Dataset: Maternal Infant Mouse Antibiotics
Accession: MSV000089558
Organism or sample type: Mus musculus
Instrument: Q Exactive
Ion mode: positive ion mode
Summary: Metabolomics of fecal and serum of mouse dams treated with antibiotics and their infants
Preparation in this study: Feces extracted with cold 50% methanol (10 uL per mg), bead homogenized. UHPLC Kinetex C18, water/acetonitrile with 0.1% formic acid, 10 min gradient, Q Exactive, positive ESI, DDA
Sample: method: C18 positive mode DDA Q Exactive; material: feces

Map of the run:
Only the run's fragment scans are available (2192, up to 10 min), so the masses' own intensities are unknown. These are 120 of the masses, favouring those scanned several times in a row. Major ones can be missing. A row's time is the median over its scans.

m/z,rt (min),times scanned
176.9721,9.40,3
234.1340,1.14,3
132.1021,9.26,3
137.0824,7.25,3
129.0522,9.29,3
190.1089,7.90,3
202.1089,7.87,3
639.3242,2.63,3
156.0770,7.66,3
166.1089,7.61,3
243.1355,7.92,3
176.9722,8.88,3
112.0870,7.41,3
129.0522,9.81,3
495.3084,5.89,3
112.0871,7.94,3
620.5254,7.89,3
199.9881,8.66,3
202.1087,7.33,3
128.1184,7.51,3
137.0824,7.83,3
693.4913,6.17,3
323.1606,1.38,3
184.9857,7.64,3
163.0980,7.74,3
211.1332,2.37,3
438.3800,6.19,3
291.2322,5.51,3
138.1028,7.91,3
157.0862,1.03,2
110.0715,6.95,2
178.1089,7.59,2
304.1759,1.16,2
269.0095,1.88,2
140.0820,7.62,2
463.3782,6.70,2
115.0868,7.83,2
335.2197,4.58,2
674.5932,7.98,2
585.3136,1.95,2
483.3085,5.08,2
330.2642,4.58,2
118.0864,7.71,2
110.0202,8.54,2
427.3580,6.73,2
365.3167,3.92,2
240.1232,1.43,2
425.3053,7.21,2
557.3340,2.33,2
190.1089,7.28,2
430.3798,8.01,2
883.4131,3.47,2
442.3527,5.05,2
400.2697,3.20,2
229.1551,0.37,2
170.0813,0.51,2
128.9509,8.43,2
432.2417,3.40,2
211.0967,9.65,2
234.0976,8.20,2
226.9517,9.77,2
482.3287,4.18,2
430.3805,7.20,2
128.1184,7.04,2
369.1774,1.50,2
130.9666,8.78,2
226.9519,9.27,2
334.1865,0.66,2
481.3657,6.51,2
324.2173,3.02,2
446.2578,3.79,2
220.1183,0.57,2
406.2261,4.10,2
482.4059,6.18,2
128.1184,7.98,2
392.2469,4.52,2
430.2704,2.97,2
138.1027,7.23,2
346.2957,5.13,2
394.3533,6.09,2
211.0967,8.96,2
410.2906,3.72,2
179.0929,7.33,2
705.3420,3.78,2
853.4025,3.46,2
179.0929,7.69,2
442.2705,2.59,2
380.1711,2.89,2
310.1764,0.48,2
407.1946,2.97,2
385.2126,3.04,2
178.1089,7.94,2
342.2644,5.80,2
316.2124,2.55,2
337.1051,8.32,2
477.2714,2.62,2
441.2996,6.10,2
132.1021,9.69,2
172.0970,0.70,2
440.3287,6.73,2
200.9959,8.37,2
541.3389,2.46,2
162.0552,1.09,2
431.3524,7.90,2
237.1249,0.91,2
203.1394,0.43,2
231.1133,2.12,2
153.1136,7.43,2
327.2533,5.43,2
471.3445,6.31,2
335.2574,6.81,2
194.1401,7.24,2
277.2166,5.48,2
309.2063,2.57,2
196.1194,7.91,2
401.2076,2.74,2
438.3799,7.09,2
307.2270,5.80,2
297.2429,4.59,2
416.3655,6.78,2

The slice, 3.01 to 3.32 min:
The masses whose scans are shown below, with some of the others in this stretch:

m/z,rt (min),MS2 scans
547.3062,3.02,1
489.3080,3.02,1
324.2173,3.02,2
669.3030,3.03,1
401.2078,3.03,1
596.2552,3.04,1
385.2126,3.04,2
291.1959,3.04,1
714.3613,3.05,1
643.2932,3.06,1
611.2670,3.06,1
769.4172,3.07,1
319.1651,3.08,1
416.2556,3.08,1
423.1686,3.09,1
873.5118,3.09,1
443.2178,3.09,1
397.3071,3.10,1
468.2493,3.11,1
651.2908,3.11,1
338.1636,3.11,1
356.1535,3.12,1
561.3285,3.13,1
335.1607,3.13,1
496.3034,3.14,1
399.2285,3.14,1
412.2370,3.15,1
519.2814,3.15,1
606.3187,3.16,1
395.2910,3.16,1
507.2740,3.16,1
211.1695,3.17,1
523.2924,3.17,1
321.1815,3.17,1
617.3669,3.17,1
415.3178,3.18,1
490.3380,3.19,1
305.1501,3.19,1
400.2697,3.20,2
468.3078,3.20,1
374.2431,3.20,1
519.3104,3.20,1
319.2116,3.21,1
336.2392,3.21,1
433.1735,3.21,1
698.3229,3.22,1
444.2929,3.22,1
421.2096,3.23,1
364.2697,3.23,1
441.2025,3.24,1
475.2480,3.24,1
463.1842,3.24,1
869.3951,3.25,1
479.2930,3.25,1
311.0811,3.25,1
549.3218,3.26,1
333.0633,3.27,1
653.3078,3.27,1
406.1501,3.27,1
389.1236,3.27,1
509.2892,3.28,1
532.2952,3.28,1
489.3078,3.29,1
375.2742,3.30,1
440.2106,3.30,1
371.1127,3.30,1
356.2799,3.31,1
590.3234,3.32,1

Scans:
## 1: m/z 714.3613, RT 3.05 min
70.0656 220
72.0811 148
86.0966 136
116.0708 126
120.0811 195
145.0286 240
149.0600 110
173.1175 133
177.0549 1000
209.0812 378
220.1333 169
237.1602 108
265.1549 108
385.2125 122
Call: By mass alone: 173.1175 C9H17O3+, 120.0811 C8H10N+, 116.0708 C5H10NO2+, 86.0966 C5H12N+, 72.0811 C4H10N+, 70.0656 C4H8N+. Possible markers: 120.0811 (phenylalanine immonium), 70.0656 (proline immonium).

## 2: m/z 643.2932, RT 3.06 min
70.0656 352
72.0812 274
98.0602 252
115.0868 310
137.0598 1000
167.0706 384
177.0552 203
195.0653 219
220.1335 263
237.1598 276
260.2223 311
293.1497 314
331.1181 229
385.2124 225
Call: Tentative composition C30H44N4NaO10+. This ion alone may not settle the call. (p = 0.61).
Peak formulas, by exact mass: m/z 70.0656 C4H8N+; m/z 72.0812 C4H10N+; m/z 98.0602 C5H8NO+; m/z 115.0868 C5H11N2O+; m/z 137.0598 C8H9O2+; m/z 167.0706 C9H11O3+; m/z 177.0552 C10H9O3+; m/z 220.1335 C13H18NO2+; m/z 237.1598 C13H21N2O2+; m/z 260.2223 C14H30NO3+; m/z 293.1497 C15H21N2O4+; m/z 331.1181 C18H19O6+; m/z 385.2124 C22H29N2O4+

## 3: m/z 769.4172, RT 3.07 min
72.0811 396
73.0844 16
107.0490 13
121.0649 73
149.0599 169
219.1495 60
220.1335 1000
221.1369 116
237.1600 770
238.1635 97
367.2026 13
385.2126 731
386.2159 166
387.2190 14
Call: Tentative composition C44H57N4O8+. (p = 0.80).
Peak formulas, by exact mass: m/z 72.0811 C4H10N+; m/z 121.0649 C8H9O+; m/z 149.0599 C9H9O2+; m/z 219.1495 C13H19N2O+; m/z 220.1335 C13H18NO2+; m/z 237.1600 C13H21N2O2+; m/z 385.2126 C22H29N2O4+

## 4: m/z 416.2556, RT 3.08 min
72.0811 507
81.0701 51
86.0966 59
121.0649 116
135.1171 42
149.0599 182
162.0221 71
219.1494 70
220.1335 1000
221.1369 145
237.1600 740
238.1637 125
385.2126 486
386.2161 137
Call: Mass differences fit CH5N to 385.2126. By mass alone: 121.0649 C8H9O+, 86.0966 C5H12N+, 81.0701 C6H9+, 72.0811 C4H10N+.

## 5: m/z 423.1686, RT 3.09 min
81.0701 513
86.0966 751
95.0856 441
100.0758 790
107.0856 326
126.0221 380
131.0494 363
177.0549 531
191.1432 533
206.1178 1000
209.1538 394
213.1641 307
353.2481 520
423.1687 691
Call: Tentative composition C22H28KN2O4+. This ion alone may not settle the call. (p = 0.60).
Peak formulas, by exact mass: m/z 81.0701 C6H9+; m/z 86.0966 C5H12N+; m/z 95.0856 C7H11+; m/z 100.0758 C5H10NO+; m/z 107.0856 C8H11+; m/z 131.0494 C9H7O+; m/z 177.0549 C10H9O3+; m/z 191.1432 C13H19O+; m/z 206.1178 C12H16NO2+; m/z 209.1538 C13H21O2+; m/z 213.1641 C16H21+; m/z 423.1687 precursor

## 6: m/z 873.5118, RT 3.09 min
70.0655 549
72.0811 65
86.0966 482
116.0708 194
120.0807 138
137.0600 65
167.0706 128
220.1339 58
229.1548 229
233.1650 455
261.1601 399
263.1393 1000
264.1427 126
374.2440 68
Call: By mass alone: 167.0706 C9H11O3+, 137.0600 C8H9O2+, 120.0807 C8H10N+, 116.0708 C5H10NO2+, 86.0966 C5H12N+, 72.0811 C4H10N+, 70.0655 C4H8N+. Possible markers: 86.0966 (leucine or isoleucine immonium), 70.0655 (proline immonium).

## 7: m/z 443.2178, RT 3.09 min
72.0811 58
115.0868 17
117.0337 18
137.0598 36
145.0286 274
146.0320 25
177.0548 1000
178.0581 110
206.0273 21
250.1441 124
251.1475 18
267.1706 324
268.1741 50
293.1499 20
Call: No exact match. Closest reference: Diferuloyl putrescine, COc1cc(C=CC(=O)NCCCCNC(=O)C=Cc2ccc(O)c(OC)c2)ccc1O ([M+H]+ 441.2020), shifted by +2.0157 (+H2). Likely C24H30N2O6, observed as [M+H]+. Likely change: two more hydrogens (a reduced form). The formula is firmer than the structure.
Peak formulas, by exact mass: m/z 115.0868 C5H11N2O+; m/z 117.0337 C8H5O+; m/z 145.0286 C9H5O2+; m/z 177.0548 C10H9O3+; m/z 250.1441 C14H20NO3+; m/z 267.1706 C14H23N2O3+; m/z 293.1499 C15H21N2O4+

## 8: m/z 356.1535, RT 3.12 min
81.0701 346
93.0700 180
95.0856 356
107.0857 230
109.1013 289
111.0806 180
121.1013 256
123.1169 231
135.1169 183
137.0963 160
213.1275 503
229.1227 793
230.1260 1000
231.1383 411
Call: By mass alone: 137.0963 C9H13O+, 135.1169 C10H15+, 123.1169 C9H15+, 111.0806 C7H11O+, 109.1013 C8H13+, 107.0857 C8H11+, 95.0856 C7H11+, 93.0700 C7H9+, 81.0701 C6H9+.

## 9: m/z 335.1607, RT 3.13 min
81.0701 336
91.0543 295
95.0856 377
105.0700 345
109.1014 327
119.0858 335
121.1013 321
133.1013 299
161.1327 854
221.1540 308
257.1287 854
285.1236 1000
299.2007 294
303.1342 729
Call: C17H23N2O5+; most likely C17H22N2O5 as [M+H]+. No structure assigned. A better scan would help confirm this. (p = 0.81).
Peak formulas, by exact mass: m/z 81.0701 C6H9+; m/z 91.0543 C7H7+; m/z 95.0856 C7H11+; m/z 105.0700 C8H9+; m/z 109.1014 C8H13+; m/z 119.0858 C9H11+; m/z 133.1013 C10H13+; m/z 161.1327 C12H17+; m/z 221.1540 C14H21O2+; m/z 257.1287 C15H17N2O2+; m/z 285.1236 C16H17N2O3+; m/z 303.1342 C16H19N2O4+

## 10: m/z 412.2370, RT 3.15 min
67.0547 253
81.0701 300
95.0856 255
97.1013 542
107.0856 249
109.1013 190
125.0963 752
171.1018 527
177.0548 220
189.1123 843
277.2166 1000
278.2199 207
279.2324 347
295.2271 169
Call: Tentative composition C18H38NO7S+. A better scan would help confirm this. (p = 0.71).
Peak formulas, by exact mass: m/z 67.0547 C5H7+; m/z 81.0701 C6H9+; m/z 95.0856 C7H11+; m/z 97.1013 C7H13+; m/z 107.0856 C8H11+; m/z 109.1013 C8H13+; m/z 125.0963 C8H13O+; m/z 171.1018 C9H15O3+; m/z 177.0548 C10H9O3+; m/z 189.1123 C9H17O4+

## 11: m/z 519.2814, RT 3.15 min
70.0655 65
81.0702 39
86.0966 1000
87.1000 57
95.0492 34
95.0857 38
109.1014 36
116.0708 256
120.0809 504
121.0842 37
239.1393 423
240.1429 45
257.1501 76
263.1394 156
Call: Tentative composition C26H39N4O7+. (p = 0.80).
Peak formulas, by exact mass: m/z 70.0655 C4H8N+; m/z 86.0966 C5H12N+; m/z 116.0708 C5H10NO2+; m/z 120.0809 C8H10N+; m/z 239.1393 C12H19N2O3+; m/z 257.1501 C12H21N2O4+; m/z 263.1394 C14H19N2O3+

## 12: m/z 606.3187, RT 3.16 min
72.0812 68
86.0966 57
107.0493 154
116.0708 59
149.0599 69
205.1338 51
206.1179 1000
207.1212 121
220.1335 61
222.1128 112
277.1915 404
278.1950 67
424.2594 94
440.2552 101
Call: Tentative composition C34H44N3O7+. (p = 0.62).
Chance of each structure for C34H43N3O7 [M+H]+: O=C(CCc1ccc(O)cc1)NCCCCN(CCCNC(=O)CCc1ccc(O)cc1)C(=O)CCc1ccc(O)c(O)c1 (in silico): 6%; O=C(CCc1ccc(O)c(O)c1)NCCCCN(CCCNC(=O)CCc1ccc(O)cc1)C(=O)CCc1ccc(O)cc1 (in silico): 4%; not listed: 90%
Peak formulas, by exact mass: m/z 72.0812 C4H10N+; m/z 86.0966 C5H12N+; m/z 107.0493 C7H7O+; m/z 116.0708 C5H10NO2+; m/z 149.0599 C9H9O2+; m/z 205.1338 C12H17N2O+; m/z 206.1179 C12H16NO2+; m/z 220.1335 C13H18NO2+; m/z 222.1128 C12H16NO3+; m/z 277.1915 C16H25N2O2+; m/z 424.2594 C25H34N3O3+; m/z 440.2552 C25H34N3O4+

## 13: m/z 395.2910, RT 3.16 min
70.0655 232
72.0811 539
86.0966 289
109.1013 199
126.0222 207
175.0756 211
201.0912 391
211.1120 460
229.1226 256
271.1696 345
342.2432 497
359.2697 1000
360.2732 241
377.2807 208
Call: C22H39N2O4+; most likely C22H38N2O4 as [M+H]+. No structure assigned. (p = 0.73).
Peak formulas, by exact mass: m/z 70.0655 C4H8N+; m/z 72.0811 C4H10N+; m/z 86.0966 C5H12N+; m/z 109.1013 C8H13+; m/z 175.0756 C11H11O2+; m/z 201.0912 C13H13O2+; m/z 211.1120 C15H15O+; m/z 342.2432 C22H32NO2+; m/z 359.2697 C22H35N2O2+; m/z 377.2807 C22H37N2O3+

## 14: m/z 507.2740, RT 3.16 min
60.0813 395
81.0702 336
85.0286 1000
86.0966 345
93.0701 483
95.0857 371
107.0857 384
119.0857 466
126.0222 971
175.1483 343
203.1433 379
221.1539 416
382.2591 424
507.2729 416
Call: C23H43N2O8S+; most likely C23H42N2O8S as [M+H]+. No structure assigned. A better scan would help confirm this. (p = 0.72).
Peak formulas, by exact mass: m/z 60.0813 C3H10N+; m/z 81.0702 C6H9+; m/z 85.0286 C4H5O2+; m/z 86.0966 C5H12N+; m/z 93.0701 C7H9+; m/z 95.0857 C7H11+; m/z 107.0857 C8H11+; m/z 119.0857 C9H11+; m/z 126.0222 C2H8NO3S+; m/z 175.1483 C13H19+; m/z 203.1433 C14H19O+; m/z 221.1539 C14H21O2+; m/z 382.2591 C21H36NO5+; m/z 507.2729 precursor

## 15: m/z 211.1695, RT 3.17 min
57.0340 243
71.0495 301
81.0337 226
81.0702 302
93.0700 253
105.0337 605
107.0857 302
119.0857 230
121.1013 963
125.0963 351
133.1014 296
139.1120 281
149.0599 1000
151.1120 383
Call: C13H23O2+; most likely C13H22O2 as [M+H]+. No structure assigned. (p = 1.00).
Peak formulas, by exact mass: m/z 57.0340 C3H5O+; m/z 71.0495 C4H7O+; m/z 81.0337 C5H5O+; m/z 81.0702 C6H9+; m/z 93.0700 C7H9+; m/z 107.0857 C8H11+; m/z 125.0963 C8H13O+; m/z 133.1014 C10H13+; m/z 139.1120 C9H15O+; m/z 151.1120 C10H15O+

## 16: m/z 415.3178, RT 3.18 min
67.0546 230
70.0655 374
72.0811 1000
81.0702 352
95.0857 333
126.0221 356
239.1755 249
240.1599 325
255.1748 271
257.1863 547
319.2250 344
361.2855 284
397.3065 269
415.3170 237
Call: C22H43N2O5+; most likely C22H42N2O5 as [M+H]+. No structure assigned. A better scan would help confirm this. (p = 0.81).
Peak formulas, by exact mass: m/z 67.0546 C5H7+; m/z 70.0655 C4H8N+; m/z 72.0811 C4H10N+; m/z 81.0702 C6H9+; m/z 95.0857 C7H11+; m/z 239.1755 C13H23N2O2+; m/z 240.1599 C13H22NO3+; m/z 257.1863 C13H25N2O3+; m/z 361.2855 C22H37N2O2+; m/z 397.3065 C22H41N2O4+; m/z 415.3170 precursor

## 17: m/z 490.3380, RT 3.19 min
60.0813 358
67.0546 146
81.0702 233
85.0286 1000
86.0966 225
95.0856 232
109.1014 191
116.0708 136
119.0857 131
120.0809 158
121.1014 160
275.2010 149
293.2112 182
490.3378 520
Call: A weak lead: CAR 18:1;O4, C25H47NO8, [M+H]+. (p = 0.85).
Peak formulas, by exact mass: m/z 60.0813 C3H10N+; m/z 67.0546 C5H7+; m/z 81.0702 C6H9+; m/z 85.0286 C4H5O2+; m/z 86.0966 C5H12N+; m/z 95.0856 C7H11+; m/z 109.1014 C8H13+; m/z 116.0708 C5H10NO2+; m/z 119.0857 C9H11+; m/z 120.0809 C8H10N+; m/z 490.3378 precursor

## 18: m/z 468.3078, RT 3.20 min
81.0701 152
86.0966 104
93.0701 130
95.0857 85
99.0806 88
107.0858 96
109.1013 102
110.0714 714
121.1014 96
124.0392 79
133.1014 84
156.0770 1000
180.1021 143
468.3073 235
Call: C24H42N3O6+; most likely C24H41N3O6 as [M+H]+. No structure assigned. (p = 0.87). Likely class: Carboxylic acids and derivatives. A better scan would help confirm this.
Peak formulas, by exact mass: m/z 81.0701 C6H9+; m/z 86.0966 C5H12N+; m/z 93.0701 C7H9+; m/z 95.0857 C7H11+; m/z 99.0806 C6H11O+; m/z 107.0858 C8H11+; m/z 109.1013 C8H13+; m/z 110.0714 C5H8N3+; m/z 124.0392 C6H6NO2+; m/z 133.1014 C10H13+; m/z 156.0770 C6H10N3O2+; m/z 180.1021 C10H14NO2+; m/z 468.3073 precursor

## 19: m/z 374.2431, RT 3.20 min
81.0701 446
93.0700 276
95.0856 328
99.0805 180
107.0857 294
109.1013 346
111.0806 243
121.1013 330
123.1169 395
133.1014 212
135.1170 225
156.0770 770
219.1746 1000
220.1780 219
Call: By mass alone: 156.0770 C6H10N3O2+, 135.1170 C10H15+, 133.1014 C10H13+, 123.1169 C9H15+, 111.0806 C7H11O+, 109.1013 C8H13+, 107.0857 C8H11+, 99.0805 C6H11O+, 95.0856 C7H11+, 93.0700 C7H9+, 81.0701 C6H9+.

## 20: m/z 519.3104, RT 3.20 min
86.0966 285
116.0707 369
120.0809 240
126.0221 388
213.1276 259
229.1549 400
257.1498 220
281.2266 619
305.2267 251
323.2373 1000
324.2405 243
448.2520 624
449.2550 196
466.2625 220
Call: [M+NH4]+ of C25H43NO7S: CC(CC(=O)NCCS(=O)(=O)O)C1CCC2C3C(O)CC4CC(O)CCC4(C)C3CC(O)C12C, or an isomer much like it. (p = 0.91). Likely class: Steroids and steroid derivatives.
Chance of each structure for C25H43NO7S [M+NH4]+: CC(CC(=O)NCCS(=O)(=O)O)C1CCC2C3C(O)CC4CC(O)CCC4(C)C3CC(O)C12C: 48%; CC12CCC(O)CC1CC(O)C1C2CC(O)C2(C)C(CCCC(=O)NCCS(=O)(=O)O)CCC12: 7%; not listed: 45%
Peak formulas, by exact mass: m/z 86.0966 C5H12N+; m/z 116.0707 C5H10NO2+; m/z 120.0809 C8H10N+; m/z 126.0221 C2H8NO3S+; m/z 213.1276 C15H17O+; m/z 229.1549 C11H21N2O3+; m/z 257.1498 C12H21N2O4+; m/z 281.2266 C21H29+; m/z 448.2520 C25H38NO4S+; m/z 466.2625 C25H40NO5S+

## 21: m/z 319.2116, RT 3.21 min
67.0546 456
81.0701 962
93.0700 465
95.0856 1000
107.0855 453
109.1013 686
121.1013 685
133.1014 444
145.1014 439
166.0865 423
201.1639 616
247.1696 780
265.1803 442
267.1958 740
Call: Mass differences fit 3 H2O to 265.1803. By mass alone: 166.0865 C9H12NO2+, 109.1013 C8H13+, 107.0855 C8H11+, 95.0856 C7H11+, 93.0700 C7H9+, 81.0701 C6H9+, 67.0546 C5H7+.

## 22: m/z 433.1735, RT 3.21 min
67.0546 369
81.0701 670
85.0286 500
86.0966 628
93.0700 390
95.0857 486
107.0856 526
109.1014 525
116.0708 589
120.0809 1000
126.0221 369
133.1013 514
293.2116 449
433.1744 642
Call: C23H26N2NaO5+; most likely C23H26N2O5 as [M+Na]+. No structure assigned. This ion alone may not settle the call. (p = 0.89).
Peak formulas, by exact mass: m/z 67.0546 C5H7+; m/z 81.0701 C6H9+; m/z 85.0286 C4H5O2+; m/z 86.0966 C5H12N+; m/z 93.0700 C7H9+; m/z 95.0857 C7H11+; m/z 107.0856 C8H11+; m/z 109.1014 C8H13+; m/z 116.0708 C5H10NO2+; m/z 120.0809 C8H10N+; m/z 133.1013 C10H13+; m/z 433.1744 precursor

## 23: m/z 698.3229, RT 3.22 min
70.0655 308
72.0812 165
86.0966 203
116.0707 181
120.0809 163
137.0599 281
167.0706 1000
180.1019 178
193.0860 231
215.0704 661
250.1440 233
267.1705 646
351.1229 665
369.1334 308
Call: C35H48N5O8S+; most likely C35H47N5O8S as [M+H]+. No structure assigned. A better scan would help confirm this. (p = 0.79).
Peak formulas, by exact mass: m/z 70.0655 C4H8N+; m/z 72.0812 C4H10N+; m/z 86.0966 C5H12N+; m/z 116.0707 C5H10NO2+; m/z 120.0809 C8H10N+; m/z 137.0599 C8H9O2+; m/z 167.0706 C9H11O3+; m/z 180.1019 C10H14NO2+; m/z 193.0860 C11H13O3+; m/z 250.1440 C14H20NO3+; m/z 267.1705 C14H23N2O3+

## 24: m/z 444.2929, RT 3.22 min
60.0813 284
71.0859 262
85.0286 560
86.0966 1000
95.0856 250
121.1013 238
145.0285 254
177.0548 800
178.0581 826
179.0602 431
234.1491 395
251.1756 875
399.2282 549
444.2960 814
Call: By mass alone: 95.0856 C7H11+, 86.0966 C5H12N+, 85.0286 C4H5O2+, 71.0859 C5H11+, 60.0813 C3H10N+. Possible markers: 86.0966 (leucine or isoleucine immonium), 85.0286 (the acylcarnitine marker).

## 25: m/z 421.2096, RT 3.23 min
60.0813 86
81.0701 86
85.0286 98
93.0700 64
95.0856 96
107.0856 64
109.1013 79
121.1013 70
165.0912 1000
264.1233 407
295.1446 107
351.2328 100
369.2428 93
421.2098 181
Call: By mass alone: 165.0912 C10H13O2+, 109.1013 C8H13+, 107.0856 C8H11+, 95.0856 C7H11+, 93.0700 C7H9+, 85.0286 C4H5O2+, 81.0701 C6H9+, 60.0813 C3H10N+.

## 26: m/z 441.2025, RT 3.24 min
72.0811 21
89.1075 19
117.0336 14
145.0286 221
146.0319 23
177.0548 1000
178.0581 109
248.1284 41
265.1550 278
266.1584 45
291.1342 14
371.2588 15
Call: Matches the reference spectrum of Diferuloyl putrescine. Formula C24H28N2O6, ion [M+H]+, structure COc1cc(C=CC(=O)NCCCCNC(=O)C=Cc2ccc(O)c(OC)c2)ccc1O. (Phenols).
Peak formulas, by exact mass: m/z 117.0336 C8H5O+; m/z 145.0286 C9H5O2+; m/z 177.0548 C10H9O3+ feruloyl acylium; m/z 248.1284 C14H18NO3+ from *CCCCNC(=O)C=Cc1ccc(O)c(OC)c1; m/z 265.1550 C14H21N2O3+ from *NCCCCNC(=O)C=Cc1ccc(O)c(OC)c1; m/z 291.1342 C15H19N2O4+ from *C(=O)NCCCCNC(=O)C=Cc1ccc(O)c(OC)c1

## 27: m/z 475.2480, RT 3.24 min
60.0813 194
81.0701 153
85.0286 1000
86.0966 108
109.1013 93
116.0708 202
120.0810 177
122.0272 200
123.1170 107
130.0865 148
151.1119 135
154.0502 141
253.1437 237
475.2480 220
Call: C22H39N2O7S+; most likely C22H38N2O7S as [M+H]+. No structure assigned. (p = 0.75).
Chance of each structure for C22H38N2O7S [M+H]+: CCCCCC=CC(CC(=O)OC(CC(=O)[O-])C[N+](C)(C)C)SCC(NC(C)=O)C(=O)O (in silico): 15%; not listed: 85%
Peak formulas, by exact mass: m/z 60.0813 C3H10N+; m/z 81.0701 C6H9+; m/z 85.0286 C4H5O2+; m/z 86.0966 C5H12N+; m/z 109.1013 C8H13+; m/z 116.0708 C5H10NO2+; m/z 120.0810 C8H10N+; m/z 122.0272 C3H8NO2S+; m/z 123.1170 C9H15+; m/z 130.0865 C6H12NO2+; m/z 151.1119 C10H15O+; m/z 154.0502 C7H8NO3+; m/z 253.1437 C14H21O4+; m/z 475.2480 precursor

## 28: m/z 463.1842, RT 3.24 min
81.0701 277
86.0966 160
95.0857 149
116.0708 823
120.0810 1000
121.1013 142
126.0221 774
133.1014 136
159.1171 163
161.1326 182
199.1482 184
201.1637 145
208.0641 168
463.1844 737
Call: Elutes with scan 26, and together they fit one molecule, C24H28N2O6, as [M+H]+ there and [M+Na]+ here. Likely Diferuloyl putrescine, COc1cc(C=CC(=O)NCCCCNC(=O)C=Cc2ccc(O)c(OC)c2)ccc1O (C24H28N2O6, [M+Na]+). (p = 0.89). Likely class: Cinnamic acids and derivatives. This ion alone may not settle the call.
Peak formulas, by exact mass: m/z 81.0701 C6H9+; m/z 86.0966 C5H12N+; m/z 95.0857 C7H11+; m/z 116.0708 C5H10NO2+; m/z 120.0810 C8H10N+; m/z 133.1014 C10H13+; m/z 159.1171 C12H15+; m/z 161.1326 C12H17+; m/z 199.1482 C15H19+; m/z 201.1637 C15H21+; m/z 208.0641 C13H8N2O+•; m/z 463.1844 precursor

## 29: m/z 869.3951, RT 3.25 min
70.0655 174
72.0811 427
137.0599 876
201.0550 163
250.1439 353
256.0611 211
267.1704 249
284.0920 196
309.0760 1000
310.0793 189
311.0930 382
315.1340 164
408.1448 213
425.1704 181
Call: By mass alone: 137.0599 C8H9O2+, 72.0811 C4H10N+, 70.0655 C4H8N+. Possible markers: 70.0655 (proline immonium).

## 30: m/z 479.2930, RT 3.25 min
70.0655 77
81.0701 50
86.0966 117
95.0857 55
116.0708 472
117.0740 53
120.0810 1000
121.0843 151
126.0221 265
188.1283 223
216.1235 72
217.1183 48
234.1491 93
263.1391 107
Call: Ranked ion formulas (unconfirmed): C26H43N2O4S+, score 0.22. By mass alone: 120.0810 C8H10N+, 116.0708 C5H10NO2+, 95.0857 C7H11+, 86.0966 C5H12N+, 81.0701 C6H9+, 70.0655 C4H8N+. Possible markers: 120.0810 (phenylalanine immonium).

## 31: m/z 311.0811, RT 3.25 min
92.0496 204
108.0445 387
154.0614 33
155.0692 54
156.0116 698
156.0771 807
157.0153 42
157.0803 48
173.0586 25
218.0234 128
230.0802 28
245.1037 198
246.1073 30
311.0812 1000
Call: Putatively Sulfadimethoxine (C12H14N4O4S, [M+H]+): COc1cc(NS(=O)(=O)c2ccc(N)cc2)nc(OC)n1 Ambiguous: Sulfadoxine (COc1ncnc(NS(=O)(=O)c2ccc(N)cc2)c1OC) fits too.
Peak formulas, by exact mass: m/z 92.0496 C6H6N+; m/z 108.0445 C6H6NO+; m/z 154.0614 C6H8N3O2+; m/z 156.0116 C6H6NO2S+; m/z 156.0771 C6H10N3O2+; m/z 218.0234 C6H8N3O4S+; m/z 245.1037 C12H13N4O2+; m/z 311.0812 precursor

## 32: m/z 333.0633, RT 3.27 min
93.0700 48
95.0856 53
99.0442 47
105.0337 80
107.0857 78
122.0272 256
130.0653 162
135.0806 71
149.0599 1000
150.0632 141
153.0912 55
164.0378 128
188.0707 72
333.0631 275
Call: Comes out with scan 31, and together they fit one molecule, C12H14N4O4S, as [M+H]+ there and [M+Na]+ here. Likely Sulfadimethoxine, COc1cc(NS(=O)(=O)c2ccc(N)cc2)nc(OC)n1 (C12H14N4O4S, [M+Na]+). (p = 0.74). Likely class: Benzene and substituted derivatives. This ion alone may not settle the call.
Peak formulas, by exact mass: m/z 93.0700 C7H9+; m/z 95.0856 C7H11+; m/z 99.0442 C5H7O2+; m/z 105.0337 C7H5O+; m/z 107.0857 C8H11+; m/z 122.0272 C3H8NO2S+; m/z 130.0653 C9H8N+; m/z 135.0806 C9H11O+; m/z 149.0599 C9H9O2+; m/z 153.0912 C9H13O2+; m/z 164.0378 C5H10NO3S+; m/z 188.0707 C11H10NO2+; m/z 333.0631 precursor

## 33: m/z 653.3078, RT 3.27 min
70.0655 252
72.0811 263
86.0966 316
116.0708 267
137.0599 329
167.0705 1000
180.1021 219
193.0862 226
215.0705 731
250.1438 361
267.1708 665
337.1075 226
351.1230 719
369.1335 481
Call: Ranked ion formulas (unconfirmed): C35H45N2O10+, score 0.26. By mass alone: 167.0705 C9H11O3+, 137.0599 C8H9O2+, 116.0708 C5H10NO2+, 86.0966 C5H12N+, 72.0811 C4H10N+, 70.0655 C4H8N+. Possible markers: 86.0966 (leucine or isoleucine immonium), 70.0655 (proline immonium).

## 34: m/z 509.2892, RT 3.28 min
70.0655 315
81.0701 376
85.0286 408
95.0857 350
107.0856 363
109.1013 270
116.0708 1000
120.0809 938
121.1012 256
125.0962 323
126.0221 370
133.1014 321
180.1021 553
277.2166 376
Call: C23H45N2O8S+; most likely C23H44N2O8S as [M+H]+. No structure assigned. A better scan would help confirm this. (p = 0.71).
Chance of each structure for C23H44N2O8S [M+H]+: C[N+](C)(C)CC(CC(=O)[O-])OC(=O)CCCCCCCCCCCCC(=O)NCCS(=O)(=O)O (in silico): 12%; not listed: 88%
Peak formulas, by exact mass: m/z 70.0655 C4H8N+; m/z 81.0701 C6H9+; m/z 85.0286 C4H5O2+; m/z 95.0857 C7H11+; m/z 107.0856 C8H11+; m/z 109.1013 C8H13+; m/z 116.0708 C5H10NO2+; m/z 120.0809 C8H10N+; m/z 125.0962 C8H13O+; m/z 126.0221 C2H8NO3S+; m/z 133.1014 C10H13+; m/z 180.1021 C10H14NO2+; m/z 277.2166 C18H29O2+

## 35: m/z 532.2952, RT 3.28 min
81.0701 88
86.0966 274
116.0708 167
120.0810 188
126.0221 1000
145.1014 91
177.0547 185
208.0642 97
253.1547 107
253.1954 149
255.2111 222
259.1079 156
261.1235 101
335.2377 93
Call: C26H46NO8S+; most likely C26H45NO8S as [M+H]+. No structure assigned. A better scan would help confirm this. (p = 0.89).
Chance of each structure for C26H45NO8S [M+H]+: CC(CC(O)C(=O)NCCS(=O)(=O)O)C1CC(O)C2C3C(O)CC4CC(O)CCC4(C)C3CCC12C: 8%; CC(CC(O)C(=O)NCCS(=O)(=O)O)C1CCC2C3C(O)C(O)C4CC(O)CCC4(C)C3CCC12C (in silico): 7%; not listed: 85%
Peak formulas, by exact mass: m/z 81.0701 C6H9+; m/z 86.0966 C5H12N+; m/z 116.0708 C5H10NO2+; m/z 120.0810 C8H10N+; m/z 126.0221 C2H8NO3S+; m/z 145.1014 C11H13+; m/z 177.0547 C10H9O3+; m/z 208.0642 C7H14NO4S+; m/z 253.1954 C19H25+; m/z 255.2111 C19H27+; m/z 335.2377 C24H31O+

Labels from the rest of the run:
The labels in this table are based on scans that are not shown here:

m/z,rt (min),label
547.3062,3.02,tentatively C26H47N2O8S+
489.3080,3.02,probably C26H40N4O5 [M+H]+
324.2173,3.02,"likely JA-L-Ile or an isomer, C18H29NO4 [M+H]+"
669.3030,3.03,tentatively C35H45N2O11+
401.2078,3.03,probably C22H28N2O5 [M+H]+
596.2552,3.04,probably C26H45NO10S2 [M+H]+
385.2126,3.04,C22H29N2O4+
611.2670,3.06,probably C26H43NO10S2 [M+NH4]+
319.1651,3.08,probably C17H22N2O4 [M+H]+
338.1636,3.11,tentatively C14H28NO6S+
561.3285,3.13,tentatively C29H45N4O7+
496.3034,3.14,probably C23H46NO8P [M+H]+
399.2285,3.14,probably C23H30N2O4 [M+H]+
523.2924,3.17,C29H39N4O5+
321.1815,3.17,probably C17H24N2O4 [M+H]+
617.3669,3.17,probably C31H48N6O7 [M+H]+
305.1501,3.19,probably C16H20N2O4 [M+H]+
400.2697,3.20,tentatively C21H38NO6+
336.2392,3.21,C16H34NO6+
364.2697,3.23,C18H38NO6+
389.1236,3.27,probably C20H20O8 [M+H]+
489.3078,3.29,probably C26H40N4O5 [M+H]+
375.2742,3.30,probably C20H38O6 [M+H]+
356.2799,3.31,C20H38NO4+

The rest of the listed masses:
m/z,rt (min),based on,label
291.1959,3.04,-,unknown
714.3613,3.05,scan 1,unknown
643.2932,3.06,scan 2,tentatively C30H44N4NaO10+
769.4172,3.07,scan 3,tentatively C44H57N4O8+
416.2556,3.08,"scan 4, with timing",probably [M+NH4]+ of the molecule that gives 399.2285 (C23H30N2O4)
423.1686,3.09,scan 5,tentatively C22H28KN2O4+
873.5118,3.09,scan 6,unknown
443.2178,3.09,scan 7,probably C24H30N2O6 [M+H]+
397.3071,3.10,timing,probably [M+H-H2O]+ of the molecule that gives 415.3178 (C22H42N2O5)
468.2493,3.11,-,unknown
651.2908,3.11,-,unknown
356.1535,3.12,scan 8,unknown
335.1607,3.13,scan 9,probably C17H22N2O5 [M+H]+
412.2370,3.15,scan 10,tentatively C18H38NO7S+
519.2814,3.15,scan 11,tentatively C26H39N4O7+
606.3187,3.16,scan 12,tentatively C34H44N3O7+
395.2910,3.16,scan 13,probably C22H38N2O4 [M+H]+
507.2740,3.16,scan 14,probably C23H42N2O8S [M+H]+
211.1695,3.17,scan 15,probably C13H22O2 [M+H]+
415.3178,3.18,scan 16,probably C22H42N2O5 [M+H]+
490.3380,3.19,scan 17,"tentatively CAR 18:1;O4, C25H47NO8 [M+H]+"
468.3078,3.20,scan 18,probably C24H41N3O6 [M+H]+
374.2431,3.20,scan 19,unknown
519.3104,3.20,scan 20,"CC(CC(=O)NCCS(=O)(=O)O)C1CCC2C3C(O)CC4CC(O)CCC4(C)C3CC(O)C12C or an isomer, C25H43NO7S [M+NH4]+"
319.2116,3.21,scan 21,unknown
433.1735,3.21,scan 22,probably C23H26N2O5 [M+Na]+
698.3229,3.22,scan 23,probably C35H47N5O8S [M+H]+
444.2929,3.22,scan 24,unknown
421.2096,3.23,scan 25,unknown
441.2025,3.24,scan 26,"putatively Diferuloyl putrescine, C24H28N2O6 [M+H]+"
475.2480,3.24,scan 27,probably C22H38N2O7S [M+H]+
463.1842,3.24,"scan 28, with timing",probably [M+Na]+ of the molecule that gives 441.2025 (putatively Diferuloyl putrescine)
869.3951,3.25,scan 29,unknown
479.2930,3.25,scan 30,unknown
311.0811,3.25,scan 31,"putatively Sulfadimethoxine or an isomer, C12H14N4O4S [M+H]+, often an added standard"
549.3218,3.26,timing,probably [M+NH4]+ of the molecule that gives 532.2952 (C26H45NO8S)
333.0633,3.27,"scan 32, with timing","probably [M+Na]+ of the molecule that gives 311.0811 (putatively Sulfadimethoxine or an isomer), often an added standard"
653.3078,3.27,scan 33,unknown
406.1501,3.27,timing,probably [M+NH4]+ of the molecule that gives 389.1236 (C20H20O8)
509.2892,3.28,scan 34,probably C23H44N2O8S [M+H]+
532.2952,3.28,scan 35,probably C26H45NO8S [M+H]+
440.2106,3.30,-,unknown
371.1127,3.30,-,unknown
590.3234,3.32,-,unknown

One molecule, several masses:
- At 3.14 min, 2 masses probably come from one molecule, C23H30N2O4: 399.2285 [M+H]+ and 416.2556 [M+NH4]+.
- At 3.18 min, 2 masses probably come from one molecule, C22H42N2O5: 415.3178 [M+H]+ and 397.3071 [M+H-H2O]+.
- At 3.24 min, 2 masses probably come from one molecule, putatively Diferuloyl putrescine (C24H28N2O6): 441.2025 [M+H]+ and 463.1842 [M+Na]+.
- At 3.25 min, 2 masses probably come from one molecule, putatively Sulfadimethoxine or an isomer (C12H14N4O4S), often an added standard: 311.0811 [M+H]+ and 333.0633 [M+Na]+.
- At 3.27 min, 2 masses probably come from one molecule, C20H20O8: 389.1236 [M+H]+ and 406.1501 [M+NH4]+.
- At 3.28 min, 2 masses probably come from one molecule, C26H45NO8S: 532.2952 [M+H]+ and 549.3218 [M+NH4]+.